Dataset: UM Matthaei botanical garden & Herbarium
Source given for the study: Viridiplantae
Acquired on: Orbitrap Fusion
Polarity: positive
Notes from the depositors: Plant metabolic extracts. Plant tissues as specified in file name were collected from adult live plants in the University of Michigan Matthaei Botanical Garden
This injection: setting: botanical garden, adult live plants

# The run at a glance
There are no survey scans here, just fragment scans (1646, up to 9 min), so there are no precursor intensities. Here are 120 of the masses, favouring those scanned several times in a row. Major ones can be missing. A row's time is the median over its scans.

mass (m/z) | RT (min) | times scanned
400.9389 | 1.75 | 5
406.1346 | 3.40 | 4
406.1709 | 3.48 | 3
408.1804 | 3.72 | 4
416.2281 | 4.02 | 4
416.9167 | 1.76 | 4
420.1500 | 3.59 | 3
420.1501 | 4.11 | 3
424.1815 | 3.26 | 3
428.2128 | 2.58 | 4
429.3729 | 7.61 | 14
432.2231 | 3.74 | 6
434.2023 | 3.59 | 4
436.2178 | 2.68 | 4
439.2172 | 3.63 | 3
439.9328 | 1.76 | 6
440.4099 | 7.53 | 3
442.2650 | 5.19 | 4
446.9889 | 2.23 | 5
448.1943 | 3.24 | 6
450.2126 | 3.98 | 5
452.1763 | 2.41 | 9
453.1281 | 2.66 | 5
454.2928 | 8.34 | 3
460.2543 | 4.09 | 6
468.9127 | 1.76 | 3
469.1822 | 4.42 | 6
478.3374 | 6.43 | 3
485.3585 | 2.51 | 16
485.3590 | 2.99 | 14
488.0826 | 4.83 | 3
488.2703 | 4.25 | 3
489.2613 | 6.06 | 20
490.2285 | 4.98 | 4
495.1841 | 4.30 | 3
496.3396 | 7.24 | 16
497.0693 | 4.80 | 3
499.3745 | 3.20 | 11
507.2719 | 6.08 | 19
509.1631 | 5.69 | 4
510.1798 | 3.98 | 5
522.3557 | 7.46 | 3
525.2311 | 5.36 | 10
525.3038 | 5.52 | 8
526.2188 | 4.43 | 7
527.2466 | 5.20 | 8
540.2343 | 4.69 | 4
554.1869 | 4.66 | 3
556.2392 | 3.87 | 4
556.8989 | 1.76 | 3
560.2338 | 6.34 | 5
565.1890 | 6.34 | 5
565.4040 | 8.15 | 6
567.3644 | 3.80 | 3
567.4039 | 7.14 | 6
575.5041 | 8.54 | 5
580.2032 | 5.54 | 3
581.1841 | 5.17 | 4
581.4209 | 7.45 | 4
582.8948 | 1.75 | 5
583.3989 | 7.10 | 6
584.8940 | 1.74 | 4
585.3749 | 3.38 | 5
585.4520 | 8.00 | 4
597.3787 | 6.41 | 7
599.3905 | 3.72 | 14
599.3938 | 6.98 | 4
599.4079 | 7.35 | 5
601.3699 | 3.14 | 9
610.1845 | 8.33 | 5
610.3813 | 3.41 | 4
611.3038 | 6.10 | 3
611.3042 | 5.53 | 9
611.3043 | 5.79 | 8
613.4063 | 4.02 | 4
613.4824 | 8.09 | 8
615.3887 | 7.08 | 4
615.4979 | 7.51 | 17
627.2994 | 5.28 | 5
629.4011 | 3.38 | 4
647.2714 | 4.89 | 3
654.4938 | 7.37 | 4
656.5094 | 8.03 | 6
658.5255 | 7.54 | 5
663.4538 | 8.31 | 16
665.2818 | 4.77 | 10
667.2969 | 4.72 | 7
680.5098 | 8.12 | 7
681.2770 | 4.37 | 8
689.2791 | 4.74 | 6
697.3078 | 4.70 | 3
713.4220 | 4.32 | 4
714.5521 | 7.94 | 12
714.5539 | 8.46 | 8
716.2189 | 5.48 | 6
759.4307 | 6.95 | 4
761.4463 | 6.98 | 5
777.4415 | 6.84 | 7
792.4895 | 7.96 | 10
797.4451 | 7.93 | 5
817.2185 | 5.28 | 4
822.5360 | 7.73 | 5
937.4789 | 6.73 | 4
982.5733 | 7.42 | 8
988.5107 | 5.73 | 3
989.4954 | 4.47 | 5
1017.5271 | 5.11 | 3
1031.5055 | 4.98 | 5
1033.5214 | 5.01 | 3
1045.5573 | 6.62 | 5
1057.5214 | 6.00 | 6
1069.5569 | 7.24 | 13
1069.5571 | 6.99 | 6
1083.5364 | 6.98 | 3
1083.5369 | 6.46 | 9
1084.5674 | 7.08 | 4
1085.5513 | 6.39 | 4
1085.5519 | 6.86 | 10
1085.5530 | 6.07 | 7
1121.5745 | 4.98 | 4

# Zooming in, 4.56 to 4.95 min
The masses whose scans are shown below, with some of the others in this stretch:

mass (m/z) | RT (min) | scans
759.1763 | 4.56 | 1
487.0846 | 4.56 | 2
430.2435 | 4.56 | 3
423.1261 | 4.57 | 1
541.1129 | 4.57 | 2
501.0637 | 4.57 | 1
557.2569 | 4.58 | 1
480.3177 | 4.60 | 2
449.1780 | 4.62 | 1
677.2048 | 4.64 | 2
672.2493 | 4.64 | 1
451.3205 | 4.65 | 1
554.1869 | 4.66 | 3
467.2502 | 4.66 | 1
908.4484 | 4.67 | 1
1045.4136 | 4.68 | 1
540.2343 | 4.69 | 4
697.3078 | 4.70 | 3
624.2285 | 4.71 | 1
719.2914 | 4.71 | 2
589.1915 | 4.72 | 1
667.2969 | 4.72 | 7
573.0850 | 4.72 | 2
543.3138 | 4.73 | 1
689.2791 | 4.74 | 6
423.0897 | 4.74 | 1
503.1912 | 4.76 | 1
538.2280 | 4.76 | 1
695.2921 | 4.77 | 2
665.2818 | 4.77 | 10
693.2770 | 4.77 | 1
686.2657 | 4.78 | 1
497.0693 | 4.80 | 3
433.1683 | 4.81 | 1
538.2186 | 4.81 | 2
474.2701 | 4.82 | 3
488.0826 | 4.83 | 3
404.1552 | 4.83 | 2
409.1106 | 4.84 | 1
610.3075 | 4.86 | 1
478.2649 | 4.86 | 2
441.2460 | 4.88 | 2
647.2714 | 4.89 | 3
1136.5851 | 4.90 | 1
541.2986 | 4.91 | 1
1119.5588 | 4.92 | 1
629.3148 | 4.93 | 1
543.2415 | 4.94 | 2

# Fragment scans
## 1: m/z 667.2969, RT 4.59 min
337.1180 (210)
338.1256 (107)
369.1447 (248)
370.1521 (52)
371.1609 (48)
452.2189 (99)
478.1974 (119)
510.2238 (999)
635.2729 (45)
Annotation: C34H43N4O10+; most likely C34H42N4O10 as [M+H]+. No structure assigned. Confidence 0.91. Likely class: Tetrapyrroles and derivatives.
Peak formulas, by exact mass: 337.1180 C19H17N2O4+ | 338.1256 C19H18N2O4+• | 369.1447 C20H21N2O5+ | 371.1609 C20H23N2O5+ | 452.2189 C25H30N3O5+ | 478.1974 C26H28N3O6+ loss of C8H15NO4 | 510.2238 C27H32N3O7+ loss of C7H11NO3 | 635.2729 C33H39N4O9+ loss of CH4O
Possible structures for C34H42N4O10 [M+H]+ (probability): COC(=O)C1C(=O)c2c([nH]c(CC3NC(=O)C(C)=C3CCO)c2C)C1c1[nH]c(CC2NC(=O)C(C(O)CO)=C2C)c(C)c1CCC(=O)O (in silico): 0.16 | not listed: 0.84

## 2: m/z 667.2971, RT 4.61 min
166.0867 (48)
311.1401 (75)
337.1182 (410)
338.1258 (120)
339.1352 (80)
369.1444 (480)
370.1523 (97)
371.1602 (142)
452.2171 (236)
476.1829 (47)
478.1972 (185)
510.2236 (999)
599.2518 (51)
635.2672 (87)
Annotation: C34H43N4O10+; most likely C34H42N4O10 as [M+H]+. No structure assigned. Confidence 0.92. Likely class: Tetrapyrroles and derivatives.
Peak formulas, by exact mass: 166.0867 C9H12NO2+ | 311.1401 C18H19N2O3+ | 337.1182 C19H17N2O4+ | 338.1258 C19H18N2O4+• | 339.1352 C19H19N2O4+ | 369.1444 C20H21N2O5+ | 371.1602 C20H23N2O5+ | 452.2171 C25H30N3O5+ | 476.1829 C26H26N3O6+ loss of C8H17NO4 | 478.1972 C26H28N3O6+ loss of C8H15NO4 | 510.2236 C27H32N3O7+ loss of C7H11NO3 | 599.2518 C33H35N4O7+
Possible structures for C34H42N4O10 [M+H]+ (probability): COC(=O)C1C(=O)c2c([nH]c(CC3NC(=O)C(C)=C3CCO)c2C)C1c1[nH]c(CC2NC(=O)C(C(O)CO)=C2C)c(C)c1CCC(=O)O (in silico): 0.16 | not listed: 0.84

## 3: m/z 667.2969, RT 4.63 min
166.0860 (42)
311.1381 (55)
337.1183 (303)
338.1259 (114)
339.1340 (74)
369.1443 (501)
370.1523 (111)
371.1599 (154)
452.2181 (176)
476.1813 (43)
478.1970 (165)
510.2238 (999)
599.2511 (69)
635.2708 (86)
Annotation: C34H43N4O10+; most likely C34H42N4O10 as [M+H]+. No structure assigned. Confidence 0.92. Likely class: Tetrapyrroles and derivatives.
Peak formulas, by exact mass: 166.0860 C9H12NO2+ | 337.1183 C19H17N2O4+ | 338.1259 C19H18N2O4+• | 339.1340 C19H19N2O4+ | 369.1443 C20H21N2O5+ | 370.1523 C20H22N2O5+• | 371.1599 C20H23N2O5+ | 452.2181 C25H30N3O5+ | 476.1813 C26H26N3O6+ loss of C8H17NO4 | 478.1970 C26H28N3O6+ loss of C8H15NO4 | 510.2238 C27H32N3O7+ loss of C7H11NO3 | 599.2511 C33H35N4O7+ | 635.2708 C33H39N4O9+ loss of CH4O
Possible structures for C34H42N4O10 [M+H]+ (probability): COC(=O)C1C(=O)c2c([nH]c(CC3NC(=O)C(C)=C3CCO)c2C)C1c1[nH]c(CC2NC(=O)C(C(O)CO)=C2C)c(C)c1CCC(=O)O (in silico): 0.16 | not listed: 0.84

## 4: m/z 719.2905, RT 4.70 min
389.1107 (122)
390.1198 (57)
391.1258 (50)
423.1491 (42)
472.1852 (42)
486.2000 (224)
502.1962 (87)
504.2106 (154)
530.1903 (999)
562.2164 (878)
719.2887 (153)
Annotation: Ion formula probably C36H47O15+. Another ion of the same compound would help confirm this. Some main peaks are unassigned, so the spectrum may be mixed.

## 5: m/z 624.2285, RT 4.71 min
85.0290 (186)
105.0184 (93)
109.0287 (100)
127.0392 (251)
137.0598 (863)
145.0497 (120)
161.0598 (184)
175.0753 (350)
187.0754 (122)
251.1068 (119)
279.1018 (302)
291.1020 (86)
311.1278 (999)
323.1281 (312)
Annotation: C29H38NO14+; most likely C29H34O14 as [M+NH4]+. No structure assigned. Confidence 0.99. Likely class: 2-arylbenzofuran flavonoids.
Peak formulas, by exact mass: 85.0290 C4H5O2+ | 105.0184 C3H5O4+ | 109.0287 C6H5O2+ | 127.0392 C6H7O3+ | 137.0598 C8H9O2+ | 145.0497 C6H9O4+ | 161.0598 C10H9O2+ | 175.0753 C11H11O2+ | 187.0754 C12H11O2+ | 251.1068 C17H15O2+ | 279.1018 C18H15O3+ | 291.1020 C19H15O3+ | 311.1278 C19H19O4+ | 323.1281 C20H19O4+

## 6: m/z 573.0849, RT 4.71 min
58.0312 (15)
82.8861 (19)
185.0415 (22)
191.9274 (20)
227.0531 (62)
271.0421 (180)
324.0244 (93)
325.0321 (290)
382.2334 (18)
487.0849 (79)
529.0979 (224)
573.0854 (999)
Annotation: [M+Na]+ of C24H22O15. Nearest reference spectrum Quercetin 3-O-malonylglucoside, O=C(O)CC(=O)OCC1OC(Oc2c(-c3ccc(O)c(O)c3)oc3cc(O)cc(O)c3c2=O)C(O)C(O)C1O; the fit is partial, so an isomer is as likely. Belongs to Flavonoids.
Peak formulas, by exact mass: 185.0415 C6H10NaO5+ | 227.0531 C8H12NaO6+ | 271.0421 C9H12NaO8+ | 324.0244 C15H9NaO7+• | 325.0321 C15H10NaO7+ | 487.0849 C21H20NaO12+ loss of C3H2O3 | 529.0979 C23H22NaO13+ loss of CO2 | 573.0854 C24H22NaO15+ precursor

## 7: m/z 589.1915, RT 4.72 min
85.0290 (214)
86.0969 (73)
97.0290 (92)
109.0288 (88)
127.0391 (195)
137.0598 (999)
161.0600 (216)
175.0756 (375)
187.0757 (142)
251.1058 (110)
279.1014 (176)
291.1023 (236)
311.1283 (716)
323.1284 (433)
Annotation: Comes out with scan 5, and the two masses fit one molecule, C29H34O14, as [M+NH4]+ there and [M+H-H2O]+ here. That would make the ion C29H33O13+.
Peak formulas, by exact mass: 85.0290 C4H5O2+ | 97.0290 C5H5O2+ | 109.0288 C6H5O2+ | 127.0391 C6H7O3+ | 137.0598 C8H9O2+ | 161.0600 C10H9O2+ | 175.0756 C11H11O2+ | 187.0757 C12H11O2+ | 279.1014 C18H15O3+ | 291.1023 C19H15O3+ | 311.1283 C19H19O4+ | 323.1284 C20H19O4+

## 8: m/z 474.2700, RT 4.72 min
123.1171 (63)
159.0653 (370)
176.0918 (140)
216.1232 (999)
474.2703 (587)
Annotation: Ion formula probably C23H40NO9+. A better scan would help confirm this. Confidence 0.84.
Peak formulas, by exact mass: 123.1171 C9H15+ | 159.0653 C7H11O4+ | 176.0918 C7H14NO4+ | 216.1232 C10H18NO4+ | 474.2703 C23H40NO9+ precursor

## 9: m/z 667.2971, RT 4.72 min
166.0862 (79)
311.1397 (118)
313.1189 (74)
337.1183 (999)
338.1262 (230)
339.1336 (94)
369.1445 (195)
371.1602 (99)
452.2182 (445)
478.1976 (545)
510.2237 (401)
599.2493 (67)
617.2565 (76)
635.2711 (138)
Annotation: C34H43N4O10+; most likely C34H42N4O10 as [M+H]+. No structure assigned. Confidence 0.93. Likely class: Tetrapyrroles and derivatives.
Peak formulas, by exact mass: 166.0862 C9H12NO2+ | 311.1397 C18H19N2O3+ | 313.1189 C17H17N2O4+ | 337.1183 C19H17N2O4+ | 338.1262 C19H18N2O4+• | 339.1336 C19H19N2O4+ | 369.1445 C20H21N2O5+ | 371.1602 C20H23N2O5+ | 452.2182 C25H30N3O5+ | 478.1976 C26H28N3O6+ loss of C8H15NO4 | 510.2237 C27H32N3O7+ loss of C7H11NO3 | 599.2493 C33H35N4O7+ | 635.2711 C33H39N4O9+ loss of CH4O
Possible structures for C34H42N4O10 [M+H]+ (probability): COC(=O)C1C(=O)c2c([nH]c(CC3NC(=O)C(C)=C3CCO)c2C)C1c1[nH]c(CC2NC(=O)C(C(O)CO)=C2C)c(C)c1CCC(=O)O (in silico): 0.16 | not listed: 0.84

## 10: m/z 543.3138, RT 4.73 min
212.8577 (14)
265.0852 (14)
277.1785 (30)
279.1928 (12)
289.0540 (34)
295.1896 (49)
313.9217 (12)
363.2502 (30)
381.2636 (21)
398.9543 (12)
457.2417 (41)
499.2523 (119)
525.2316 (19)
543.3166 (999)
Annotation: Ion formula probably C26H48NaO10+. A better scan would help confirm this. Confidence 0.74.
Peak formulas, by exact mass: 277.1785 C15H26NaO3+ | 279.1928 C15H28NaO3+ | 289.0540 C9H14NaO9+ | 295.1896 C15H28NaO4+ | 363.2502 C20H36NaO4+ loss of C6H12O6 | 381.2636 C22H37O5+ | 457.2417 C21H38NaO9+ loss of C5H10O | 499.2523 C23H40NaO10+ loss of C3H8 | 543.3166 C26H48NaO10+ precursor

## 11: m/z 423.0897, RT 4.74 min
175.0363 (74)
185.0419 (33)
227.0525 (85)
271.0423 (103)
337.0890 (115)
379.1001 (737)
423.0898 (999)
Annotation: C17H20NaO11+; most likely C17H20O11 as [M+Na]+. No structure assigned. Confidence 0.99. Likely class: Organooxygen compounds.
Peak formulas, by exact mass: 175.0363 C8H8NaO3+ | 185.0419 C6H10NaO5+ | 227.0525 C8H12NaO6+ loss of C9H8O5 | 271.0423 C9H12NaO8+ loss of C8H8O3 | 337.0890 C14H18NaO8+ loss of C3H2O3 | 379.1001 C16H20NaO9+ loss of CO2 | 423.0898 C17H20NaO11+ precursor
Possible structures for C17H20O11 [M+Na]+ (probability): COC(=O)c1ccccc1OC1OC(COC(=O)CC(=O)O)C(O)C(O)C1O (in silico): 0.21 | not listed: 0.79

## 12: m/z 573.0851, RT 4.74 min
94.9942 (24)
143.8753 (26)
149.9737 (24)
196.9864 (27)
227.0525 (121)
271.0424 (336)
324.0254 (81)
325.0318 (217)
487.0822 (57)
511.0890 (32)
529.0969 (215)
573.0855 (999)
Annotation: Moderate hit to Quercetin 3-O-malonylglucoside, O=C(O)CC(=O)OCC1OC(Oc2c(-c3ccc(O)c(O)c3)oc3cc(O)cc(O)c3c2=O)C(O)C(O)C1O; C24H22O15 as [M+Na]+. The formula is firmer than the structure. (Phenylpropanoids and polyketides / Flavonoids).
Peak formulas, by exact mass: 227.0525 C8H12NaO6+ | 271.0424 C9H12NaO8+ | 324.0254 C15H9NaO7+• | 325.0318 C15H10NaO7+ | 529.0969 C23H22NaO13+ loss of CO2 | 573.0855 C24H22NaO15+ precursor

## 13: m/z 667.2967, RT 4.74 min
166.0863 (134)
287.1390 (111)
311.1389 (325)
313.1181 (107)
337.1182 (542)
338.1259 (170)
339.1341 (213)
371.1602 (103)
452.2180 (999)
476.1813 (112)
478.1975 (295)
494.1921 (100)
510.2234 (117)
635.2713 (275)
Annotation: C34H43N4O10+; most likely C34H42N4O10 as [M+H]+. No structure assigned. Confidence 0.91. Likely class: Tetrapyrroles and derivatives.
Peak formulas, by exact mass: 166.0863 C9H12NO2+ | 287.1390 C16H19N2O3+ | 311.1389 C18H19N2O3+ | 313.1181 C17H17N2O4+ | 337.1182 C19H17N2O4+ | 338.1259 C19H18N2O4+• | 339.1341 C19H19N2O4+ | 371.1602 C20H23N2O5+ | 452.2180 C25H30N3O5+ | 476.1813 C26H26N3O6+ loss of C8H17NO4 | 478.1975 C26H28N3O6+ loss of C8H15NO4 | 494.1921 C26H28N3O7+ loss of C8H15NO3 | 510.2234 C27H32N3O7+ loss of C7H11NO3 | 635.2713 C33H39N4O9+ loss of CH4O
Possible structures for C34H42N4O10 [M+H]+ (probability): COC(=O)C1C(=O)c2c([nH]c(CC3NC(=O)C(C)=C3CCO)c2C)C1c1[nH]c(CC2NC(=O)C(C(O)CO)=C2C)c(C)c1CCC(=O)O (in silico): 0.16 | not listed: 0.84

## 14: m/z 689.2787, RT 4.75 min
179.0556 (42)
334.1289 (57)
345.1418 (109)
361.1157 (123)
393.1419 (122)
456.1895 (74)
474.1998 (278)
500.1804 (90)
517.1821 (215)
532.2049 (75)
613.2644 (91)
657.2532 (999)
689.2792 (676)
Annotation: Comes out with scan 1, and the two masses fit one molecule, C34H42N4O10, as [M+H]+ there and [M+Na]+ here. So this ion is probably C34H42N4NaO10+.
Peak formulas, by exact mass: 179.0556 C6H11O6+ | 334.1289 C17H20NO6+ | 456.1895 C25H27N3NaO4+ | 474.1998 C25H29N3NaO5+ | 532.2049 C27H31N3NaO7+ loss of C7H11NO3 | 657.2532 C33H38N4NaO9+ loss of CH4O | 689.2792 C34H42N4NaO10+ precursor

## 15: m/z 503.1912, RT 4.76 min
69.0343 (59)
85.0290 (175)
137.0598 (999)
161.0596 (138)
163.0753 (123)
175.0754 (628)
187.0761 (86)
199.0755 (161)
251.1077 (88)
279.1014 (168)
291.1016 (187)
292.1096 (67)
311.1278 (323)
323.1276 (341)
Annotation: The ion is C26H31O10+. Confidence 1.00.
Peak formulas, by exact mass: 69.0343 C4H5O+ | 85.0290 C4H5O2+ | 137.0598 C8H9O2+ | 161.0596 C10H9O2+ | 163.0753 C10H11O2+ | 175.0754 C11H11O2+ | 187.0761 C12H11O2+ | 199.0755 C13H11O2+ | 251.1077 C17H15O2+ | 279.1014 C18H15O3+ | 291.1016 C19H15O3+ | 311.1278 C19H19O4+ loss of C7H12O6 | 323.1276 C20H19O4+ loss of C6H12O6

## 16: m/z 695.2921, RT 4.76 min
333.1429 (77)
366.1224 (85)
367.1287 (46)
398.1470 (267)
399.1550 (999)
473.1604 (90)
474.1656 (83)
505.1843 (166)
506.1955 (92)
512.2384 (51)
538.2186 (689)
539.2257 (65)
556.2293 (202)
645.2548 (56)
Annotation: C35H43N4O11+; most likely C35H42N4O11 as [M+H]+. No structure assigned. A better scan would help confirm this. Confidence 0.73.
Peak formulas, by exact mass: 367.1287 C20H19N2O5+ | 398.1470 C21H22N2O6+• | 399.1550 C21H23N2O6+ | 473.1604 C28H25O7+ | 474.1656 C26H24N3O6+ | 506.1955 C32H28NO5+ | 512.2384 C27H34N3O7+ loss of C8H9NO4 | 538.2186 C28H32N3O8+ loss of C7H11NO3 | 539.2257 C25H35N2O11+ loss of C10H8N2 | 556.2293 C28H34N3O9+ loss of C7H9NO2 | 645.2548 C34H37N4O9+

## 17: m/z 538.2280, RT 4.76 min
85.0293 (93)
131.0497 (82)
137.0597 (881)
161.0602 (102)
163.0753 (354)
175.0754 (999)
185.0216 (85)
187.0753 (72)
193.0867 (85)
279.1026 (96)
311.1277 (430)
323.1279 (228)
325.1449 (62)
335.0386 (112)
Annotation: [M+NH4]+ of C26H32O11; a weak lead is COc1cc(C2Oc3c(OC)cc(C=CCO)cc3C2COC2OC(CO)C(O)C(O)C2O)ccc1O or something close to it. Confidence 0.52. Likely class: 2-arylbenzofuran flavonoids.
Peak formulas, by exact mass: 85.0293 C4H5O2+ | 131.0497 C9H7O+ | 137.0597 C8H9O2+ | 161.0602 C10H9O2+ | 163.0753 C10H11O2+ | 175.0754 C11H11O2+ | 187.0753 C12H11O2+ | 193.0867 C11H13O3+ | 279.1026 C18H15O3+ | 311.1277 C19H19O4+ | 325.1449 C20H21O4+

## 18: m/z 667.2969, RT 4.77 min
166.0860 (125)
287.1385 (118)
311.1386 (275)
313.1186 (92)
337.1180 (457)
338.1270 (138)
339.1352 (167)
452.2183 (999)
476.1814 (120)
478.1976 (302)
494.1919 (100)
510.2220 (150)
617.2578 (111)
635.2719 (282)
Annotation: C34H43N4O10+; most likely C34H42N4O10 as [M+H]+. No structure assigned. Confidence 0.91. Likely class: Tetrapyrroles and derivatives.
Peak formulas, by exact mass: 166.0860 C9H12NO2+ | 287.1385 C16H19N2O3+ | 311.1386 C18H19N2O3+ | 313.1186 C17H17N2O4+ | 337.1180 C19H17N2O4+ | 338.1270 C19H18N2O4+• | 339.1352 C19H19N2O4+ | 452.2183 C25H30N3O5+ | 476.1814 C26H26N3O6+ loss of C8H17NO4 | 478.1976 C26H28N3O6+ loss of C8H15NO4 | 494.1919 C26H28N3O7+ loss of C8H15NO3 | 510.2220 C24H34N2O10+• | 635.2719 C33H39N4O9+ loss of CH4O
Possible structures for C34H42N4O10 [M+H]+ (probability): COC(=O)C1C(=O)c2c([nH]c(CC3NC(=O)C(C)=C3CCO)c2C)C1c1[nH]c(CC2NC(=O)C(C(O)CO)=C2C)c(C)c1CCC(=O)O (in silico): 0.16 | not listed: 0.84

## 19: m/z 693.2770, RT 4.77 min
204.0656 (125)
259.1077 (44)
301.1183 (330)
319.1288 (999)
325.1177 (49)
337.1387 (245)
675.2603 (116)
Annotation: C35H41N4O11+; most likely C35H40N4O11 as [M+H]+. No structure assigned. Confidence 0.74. Likely class: Tetrapyrroles and derivatives.
Peak formulas, by exact mass: 204.0656 C11H10NO3+ | 259.1077 C14H15N2O3+ | 301.1183 C16H17N2O4+ | 319.1288 C16H19N2O5+ | 325.1177 C18H17N2O4+ | 337.1387 C16H21N2O6+
Possible structures for C35H40N4O11 [M+H]+ (probability): COC(=O)C1C(=O)c2c([nH]c(Cc3[nH]c(C=O)c(C)c3CCO)c2C)C1c1[nH]c(C=C2NC(=O)C(C(O)CO)=C2CO)c(C)c1CCC(=O)O (in silico): 0.11 | not listed: 0.89

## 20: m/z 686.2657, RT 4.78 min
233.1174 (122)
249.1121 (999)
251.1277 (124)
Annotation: C31H44NO16+; most likely C31H40O16 as [M+NH4]+. No structure assigned. Confidence 0.85.
Peak formulas, by exact mass: 233.1174 C14H17O3+ | 249.1121 C14H17O4+ | 251.1277 C14H19O4+

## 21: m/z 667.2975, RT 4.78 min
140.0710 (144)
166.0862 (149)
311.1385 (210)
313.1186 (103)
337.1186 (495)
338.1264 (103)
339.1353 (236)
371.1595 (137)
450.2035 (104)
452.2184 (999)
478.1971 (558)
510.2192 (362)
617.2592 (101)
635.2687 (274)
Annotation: C34H43N4O10+; most likely C34H42N4O10 as [M+H]+. No structure assigned. Confidence 0.91. Likely class: Tetrapyrroles and derivatives.
Peak formulas, by exact mass: 140.0710 C7H10NO2+ | 166.0862 C9H12NO2+ | 311.1385 C18H19N2O3+ | 313.1186 C17H17N2O4+ | 337.1186 C19H17N2O4+ | 338.1264 C19H18N2O4+• | 339.1353 C19H19N2O4+ | 371.1595 C20H23N2O5+ | 450.2035 C25H28N3O5+ | 452.2184 C25H30N3O5+ | 478.1971 C26H28N3O6+ loss of C8H15NO4 | 617.2592 C33H37N4O8+
Possible structures for C34H42N4O10 [M+H]+ (probability): COC(=O)C1C(=O)c2c([nH]c(CC3NC(=O)C(C)=C3CCO)c2C)C1c1[nH]c(CC2NC(=O)C(C(O)CO)=C2C)c(C)c1CCC(=O)O (in silico): 0.16 | not listed: 0.84

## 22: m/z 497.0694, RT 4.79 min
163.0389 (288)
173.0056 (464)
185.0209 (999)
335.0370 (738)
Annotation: [M+Na]+ of C22H18O12: Chicoric acid, O=C(C=Cc1ccc(O)c(O)c1)OC(C(=O)O)C(OC(=O)C=Cc1ccc(O)c(O)c1)C(=O)O. Confidence 0.92. Likely class: Carboxylic acids and derivatives.
Peak formulas, by exact mass: 163.0389 C9H7O3+ caffeoyl acylium | 173.0056 C4H6NaO6+ | 185.0209 C9H6NaO3+ | 335.0370 C13H12NaO9+ loss of C9H6O3
Possible structures for C22H18O12 [M+Na]+ (probability): Chicoric acid, O=C(C=Cc1ccc(O)c(O)c1)OC(C(=O)O)C(OC(=O)C=Cc1ccc(O)c(O)c1)C(=O)O: 0.92 | not listed: 0.08

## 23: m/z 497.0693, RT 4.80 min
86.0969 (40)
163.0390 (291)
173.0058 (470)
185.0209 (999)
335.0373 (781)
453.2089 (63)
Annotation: [M+Na]+ of C22H18O12: Chicoric acid, O=C(C=Cc1ccc(O)c(O)c1)OC(C(=O)O)C(OC(=O)C=Cc1ccc(O)c(O)c1)C(=O)O. Confidence 0.92. Likely class: Carboxylic acids and derivatives.
Peak formulas, by exact mass: 163.0390 C9H7O3+ caffeoyl acylium | 173.0058 C4H6NaO6+ | 185.0209 C9H6NaO3+ | 335.0373 C13H12NaO9+ loss of C9H6O3
Possible structures for C22H18O12 [M+Na]+ (probability): Chicoric acid, O=C(C=Cc1ccc(O)c(O)c1)OC(C(=O)O)C(OC(=O)C=Cc1ccc(O)c(O)c1)C(=O)O: 0.92 | not listed: 0.08

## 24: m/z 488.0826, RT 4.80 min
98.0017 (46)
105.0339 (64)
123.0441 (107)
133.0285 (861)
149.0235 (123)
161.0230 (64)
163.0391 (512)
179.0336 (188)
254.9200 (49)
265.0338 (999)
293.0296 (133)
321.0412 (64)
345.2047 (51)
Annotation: Level 4: C22H14O12 | [M+NH4]+.
Peak formulas, by exact mass: 105.0339 C7H5O+ | 123.0441 C7H7O2+ | 133.0285 C8H5O2+ | 149.0235 C8H5O3+ | 161.0230 C9H5O3+ | 163.0391 C9H7O3+ | 179.0336 C9H7O4+ | 265.0338 C12H9O7+ | 293.0296 C13H9O8+ loss of C9H9NO4

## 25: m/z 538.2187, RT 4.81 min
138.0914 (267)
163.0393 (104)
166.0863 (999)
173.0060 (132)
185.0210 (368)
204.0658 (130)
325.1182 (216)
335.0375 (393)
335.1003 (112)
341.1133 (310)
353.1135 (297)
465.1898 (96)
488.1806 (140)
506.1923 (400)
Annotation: C28H32N3O8+; most likely C28H31N3O8 as [M+H]+. No structure assigned. Confidence 0.80.
Peak formulas, by exact mass: 138.0914 C8H12NO+ | 163.0393 C9H7O3+ | 166.0863 C9H12NO2+ | 173.0060 C4H3N3O5+• | 204.0658 C11H10NO3+ | 325.1182 C18H17N2O4+ | 335.1003 C16H17NO7+• | 341.1133 C18H17N2O5+ loss of C10H15NO3 | 353.1135 C19H17N2O5+ loss of C9H15NO3 | 488.1806 C27H26N3O6+ | 506.1923 C27H28N3O7+ loss of CH4O

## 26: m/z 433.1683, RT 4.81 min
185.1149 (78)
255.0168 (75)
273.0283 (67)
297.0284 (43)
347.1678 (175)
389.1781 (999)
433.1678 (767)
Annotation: C17H30NaO11+; most likely C17H30O11 as [M+Na]+. No structure assigned. Confidence 0.95.
Peak formulas, by exact mass: 185.1149 C8H18NaO3+ | 347.1678 C14H28NaO8+ loss of C3H2O3 | 389.1781 C16H30NaO9+ loss of CO2 | 433.1678 C17H30NaO11+ precursor

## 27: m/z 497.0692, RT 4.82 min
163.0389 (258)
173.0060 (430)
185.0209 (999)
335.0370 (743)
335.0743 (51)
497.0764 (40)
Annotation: [M+Na]+ of C22H18O12: Chicoric acid, O=C(C=Cc1ccc(O)c(O)c1)OC(C(=O)O)C(OC(=O)C=Cc1ccc(O)c(O)c1)C(=O)O. Confidence 0.92. Likely class: Carboxylic acids and derivatives.
Peak formulas, by exact mass: 163.0389 C9H7O3+ caffeoyl acylium | 173.0060 C4H6NaO6+ | 185.0209 C9H6NaO3+ | 335.0370 C13H12NaO9+ loss of C9H6O3
Possible structures for C22H18O12 [M+Na]+ (probability): Chicoric acid, O=C(C=Cc1ccc(O)c(O)c1)OC(C(=O)O)C(OC(=O)C=Cc1ccc(O)c(O)c1)C(=O)O: 0.92 | not listed: 0.08

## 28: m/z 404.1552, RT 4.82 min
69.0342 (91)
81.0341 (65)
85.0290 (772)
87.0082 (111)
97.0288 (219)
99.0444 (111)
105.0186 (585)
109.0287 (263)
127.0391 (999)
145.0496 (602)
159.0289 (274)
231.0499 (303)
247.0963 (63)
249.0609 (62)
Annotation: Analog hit: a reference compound | Cc1cc(OC2OC(COC(=O)CC(=O)O)C(O)C(O)C2O)c(C(C)C)cc1O | [M+NH4]+ | delta -28.0313 | -C2H4. (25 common, 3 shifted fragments) Ion C17H26NO10+, neutral C17H22O10.
Peak formulas, by exact mass: 69.0342 C4H5O+ | 81.0341 C5H5O+ | 85.0290 C4H5O2+ | 87.0082 C3H3O3+ | 97.0288 C5H5O2+ | 99.0444 C5H7O2+ | 105.0186 C3H5O4+ | 109.0287 C6H5O2+ | 127.0391 C6H7O3+ | 145.0496 C6H9O4+ | 159.0289 C6H7O5+ | 231.0499 C9H11O7+ loss of C8H15NO3

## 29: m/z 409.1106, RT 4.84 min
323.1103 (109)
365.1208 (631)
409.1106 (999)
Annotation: Comes out with scan 28, and the two masses fit one molecule, C17H22O10, as [M+NH4]+ there and [M+Na]+ here. [M+Na]+ of C17H22O10; a weak lead is O=C(O)CC(=O)OCC1OC(OCCc2ccc(O)cc2)C(O)C(O)C1O or something close to it. Confidence 0.52.
Peak formulas, by exact mass: 323.1103 C14H20NaO7+ loss of C3H2O3 | 365.1208 C16H22NaO8+ loss of CO2 | 409.1106 C17H22NaO10+ precursor
Possible structures for C17H22O10 [M+Na]+ (probability): O=C(O)CC(=O)OCC1OC(OCCc2ccc(O)cc2)C(O)C(O)C1O: 0.26 | O=C(O)CC(=O)OCC1OC(Oc2ccc(CCO)cc2)C(O)C(O)C1O (in silico): 0.05 | not listed: 0.69

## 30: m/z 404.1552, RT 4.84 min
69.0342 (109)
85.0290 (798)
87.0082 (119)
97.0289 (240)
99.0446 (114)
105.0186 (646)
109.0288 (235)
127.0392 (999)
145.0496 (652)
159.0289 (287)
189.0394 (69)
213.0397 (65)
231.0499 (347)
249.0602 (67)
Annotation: Appears at about the same time as scan 29, and the two masses fit one molecule, C17H22O10, as [M+Na]+ there and [M+NH4]+ here. So this ion is probably C17H26NO10+.
Peak formulas, by exact mass: 69.0342 C4H5O+ | 85.0290 C4H5O2+ | 87.0082 C3H3O3+ | 97.0289 C5H5O2+ | 99.0446 C5H7O2+ | 105.0186 C3H5O4+ | 109.0288 C6H5O2+ | 127.0392 C6H7O3+ | 145.0496 C6H9O4+ | 159.0289 C6H7O5+ | 189.0394 C7H9O6+ | 213.0397 C9H9O6+ loss of C8H17NO4 | 231.0499 C9H11O7+ loss of C8H15NO3

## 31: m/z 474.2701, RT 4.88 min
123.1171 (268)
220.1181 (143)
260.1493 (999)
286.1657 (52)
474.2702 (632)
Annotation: C23H40NO9+; most likely C23H39NO9 as [M+H]+. No structure assigned. Confidence 0.93. Likely class: Carboxylic acids and derivatives.
Peak formulas, by exact mass: 123.1171 C9H15+ | 220.1181 C9H18NO5+ | 260.1493 C12H22NO5+ | 286.1657 C14H24NO5+ loss of C9H16O4 | 474.2702 C23H40NO9+ precursor
Possible structures for C23H39NO9 [M+H]+ (probability): COC(=O)CCC(=O)OCCOCCN1C(C)(C)CC(OC(=O)CCC(=O)OC)CC1(C)C (in silico): 0.22 | not listed: 0.78

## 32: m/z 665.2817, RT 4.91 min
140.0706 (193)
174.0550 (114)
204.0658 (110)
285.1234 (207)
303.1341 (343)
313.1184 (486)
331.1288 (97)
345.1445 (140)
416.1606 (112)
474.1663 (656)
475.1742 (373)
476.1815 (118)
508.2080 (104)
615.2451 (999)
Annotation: Ion formula probably C34H41N4O10+. Confidence 0.56.
Peak formulas, by exact mass: 140.0706 C7H10NO2+ | 174.0550 C10H8NO2+ | 204.0658 C11H10NO3+ | 285.1234 C16H17N2O3+ | 303.1341 C16H19N2O4+ | 313.1184 C17H17N2O4+ | 331.1288 C17H19N2O5+ | 345.1445 C18H21N2O5+ | 416.1606 C24H22N3O4+ | 474.1663 C26H24N3O6+ loss of C8H17NO4 | 476.1815 C26H26N3O6+ loss of C8H15NO4 | 508.2080 C27H30N3O7+ loss of C7H11NO3 | 615.2451 C33H35N4O8+

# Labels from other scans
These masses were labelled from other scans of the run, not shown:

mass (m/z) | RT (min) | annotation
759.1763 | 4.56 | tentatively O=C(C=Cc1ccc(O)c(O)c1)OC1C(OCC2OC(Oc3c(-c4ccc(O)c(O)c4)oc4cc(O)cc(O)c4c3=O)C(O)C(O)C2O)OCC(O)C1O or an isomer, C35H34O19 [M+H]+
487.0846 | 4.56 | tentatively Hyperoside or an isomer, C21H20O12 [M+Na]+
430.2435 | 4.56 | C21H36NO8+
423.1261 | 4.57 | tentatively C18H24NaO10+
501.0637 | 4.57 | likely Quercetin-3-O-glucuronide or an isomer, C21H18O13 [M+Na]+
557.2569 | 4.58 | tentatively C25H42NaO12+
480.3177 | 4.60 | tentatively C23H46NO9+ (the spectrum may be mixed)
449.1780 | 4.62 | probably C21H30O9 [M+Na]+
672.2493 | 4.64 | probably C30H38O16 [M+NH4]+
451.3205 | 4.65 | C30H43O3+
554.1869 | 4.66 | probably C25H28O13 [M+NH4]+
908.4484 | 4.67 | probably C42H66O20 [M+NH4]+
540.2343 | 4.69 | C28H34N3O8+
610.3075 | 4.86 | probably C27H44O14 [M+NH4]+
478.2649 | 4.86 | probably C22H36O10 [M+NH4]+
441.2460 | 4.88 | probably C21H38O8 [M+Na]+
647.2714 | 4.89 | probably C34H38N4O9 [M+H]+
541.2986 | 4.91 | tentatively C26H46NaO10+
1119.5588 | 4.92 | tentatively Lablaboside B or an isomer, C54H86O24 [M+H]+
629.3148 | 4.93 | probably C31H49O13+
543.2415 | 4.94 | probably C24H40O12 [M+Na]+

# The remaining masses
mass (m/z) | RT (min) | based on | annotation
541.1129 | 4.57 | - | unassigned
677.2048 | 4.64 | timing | probably [M+Na]+ of the molecule that gives 672.2493 (C30H38O16)
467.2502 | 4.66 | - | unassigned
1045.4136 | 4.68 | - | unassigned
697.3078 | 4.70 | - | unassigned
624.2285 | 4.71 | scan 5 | probably C29H34O14 [M+NH4]+
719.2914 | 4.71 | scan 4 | tentatively C36H47O15+ (the spectrum may be mixed)
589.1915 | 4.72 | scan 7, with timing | probably [M+H-H2O]+ of the molecule that gives 624.2285 (C29H34O14)
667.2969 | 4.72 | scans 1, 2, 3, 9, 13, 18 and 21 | probably C34H42N4O10 [M+H]+
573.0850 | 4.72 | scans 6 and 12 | tentatively Quercetin 3-O-malonylglucoside or an isomer, C24H22O15 [M+Na]+
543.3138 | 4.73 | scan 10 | tentatively C26H48NaO10+
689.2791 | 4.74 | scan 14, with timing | probably [M+Na]+ of the molecule that gives 667.2969 (C34H42N4O10)
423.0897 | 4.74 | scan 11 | probably C17H20O11 [M+Na]+
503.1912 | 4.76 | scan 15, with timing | probably [M+H-H2O]+ of the molecule that gives 538.2280 (C26H32O11)
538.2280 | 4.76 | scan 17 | tentatively COc1cc(C2Oc3c(OC)cc(C=CCO)cc3C2COC2OC(CO)C(O)C(O)C2O)ccc1O or an isomer, C26H32O11 [M+NH4]+
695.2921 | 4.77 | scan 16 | probably C35H42N4O11 [M+H]+
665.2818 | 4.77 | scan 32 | tentatively C34H41N4O10+
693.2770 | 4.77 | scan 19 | probably C35H40N4O11 [M+H]+
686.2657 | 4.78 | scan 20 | probably C31H40O16 [M+NH4]+
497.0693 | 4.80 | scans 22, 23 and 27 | Chicoric acid, C22H18O12 [M+Na]+
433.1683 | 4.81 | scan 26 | probably C17H30O11 [M+Na]+
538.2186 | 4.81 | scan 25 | probably C28H31N3O8 [M+H]+
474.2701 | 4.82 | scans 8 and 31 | probably C23H39NO9 [M+H]+
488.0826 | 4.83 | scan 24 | probably C22H14O12 [M+NH4]+
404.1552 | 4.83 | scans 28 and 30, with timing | probably [M+NH4]+ of the molecule that gives 409.1106 (C17H22O10)
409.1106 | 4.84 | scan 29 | tentatively O=C(O)CC(=O)OCC1OC(OCCc2ccc(O)cc2)C(O)C(O)C1O or an isomer, C17H22O10 [M+Na]+
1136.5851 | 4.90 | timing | probably [M+NH4]+ of the molecule that gives 1119.5588 (tentatively Lablaboside B or an isomer)

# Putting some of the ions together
- At 4.64 min, 2 masses probably come from one molecule, C30H38O16: 672.2493 [M+NH4]+ and 677.2048 [M+Na]+.
- At 4.71 min, 2 masses probably come from one molecule, C29H34O14: 624.2285 [M+NH4]+ and 589.1915 [M+H-H2O]+.
- At 4.72 min, 2 masses probably come from one molecule, C34H42N4O10: 667.2969 [M+H]+ and 689.2791 [M+Na]+.
- At 4.76 min, 2 masses probably come from one molecule, tentatively COc1cc(C2Oc3c(OC)cc(C=CCO)cc3C2COC2OC(CO)C(O)C(O)C2O)ccc1O or an isomer (C26H32O11): 538.2280 [M+NH4]+ and 503.1912 [M+H-H2O]+.
- At 4.84 min, 2 masses probably come from one molecule, tentatively O=C(O)CC(=O)OCC1OC(OCCc2ccc(O)cc2)C(O)C(O)C1O or an isomer (C17H22O10): 409.1106 [M+Na]+ and 404.1552 [M+NH4]+.
- At 4.92 min, 2 masses probably come from one molecule, tentatively Lablaboside B or an isomer (C54H86O24): 1119.5588 [M+H]+ and 1136.5851 [M+NH4]+.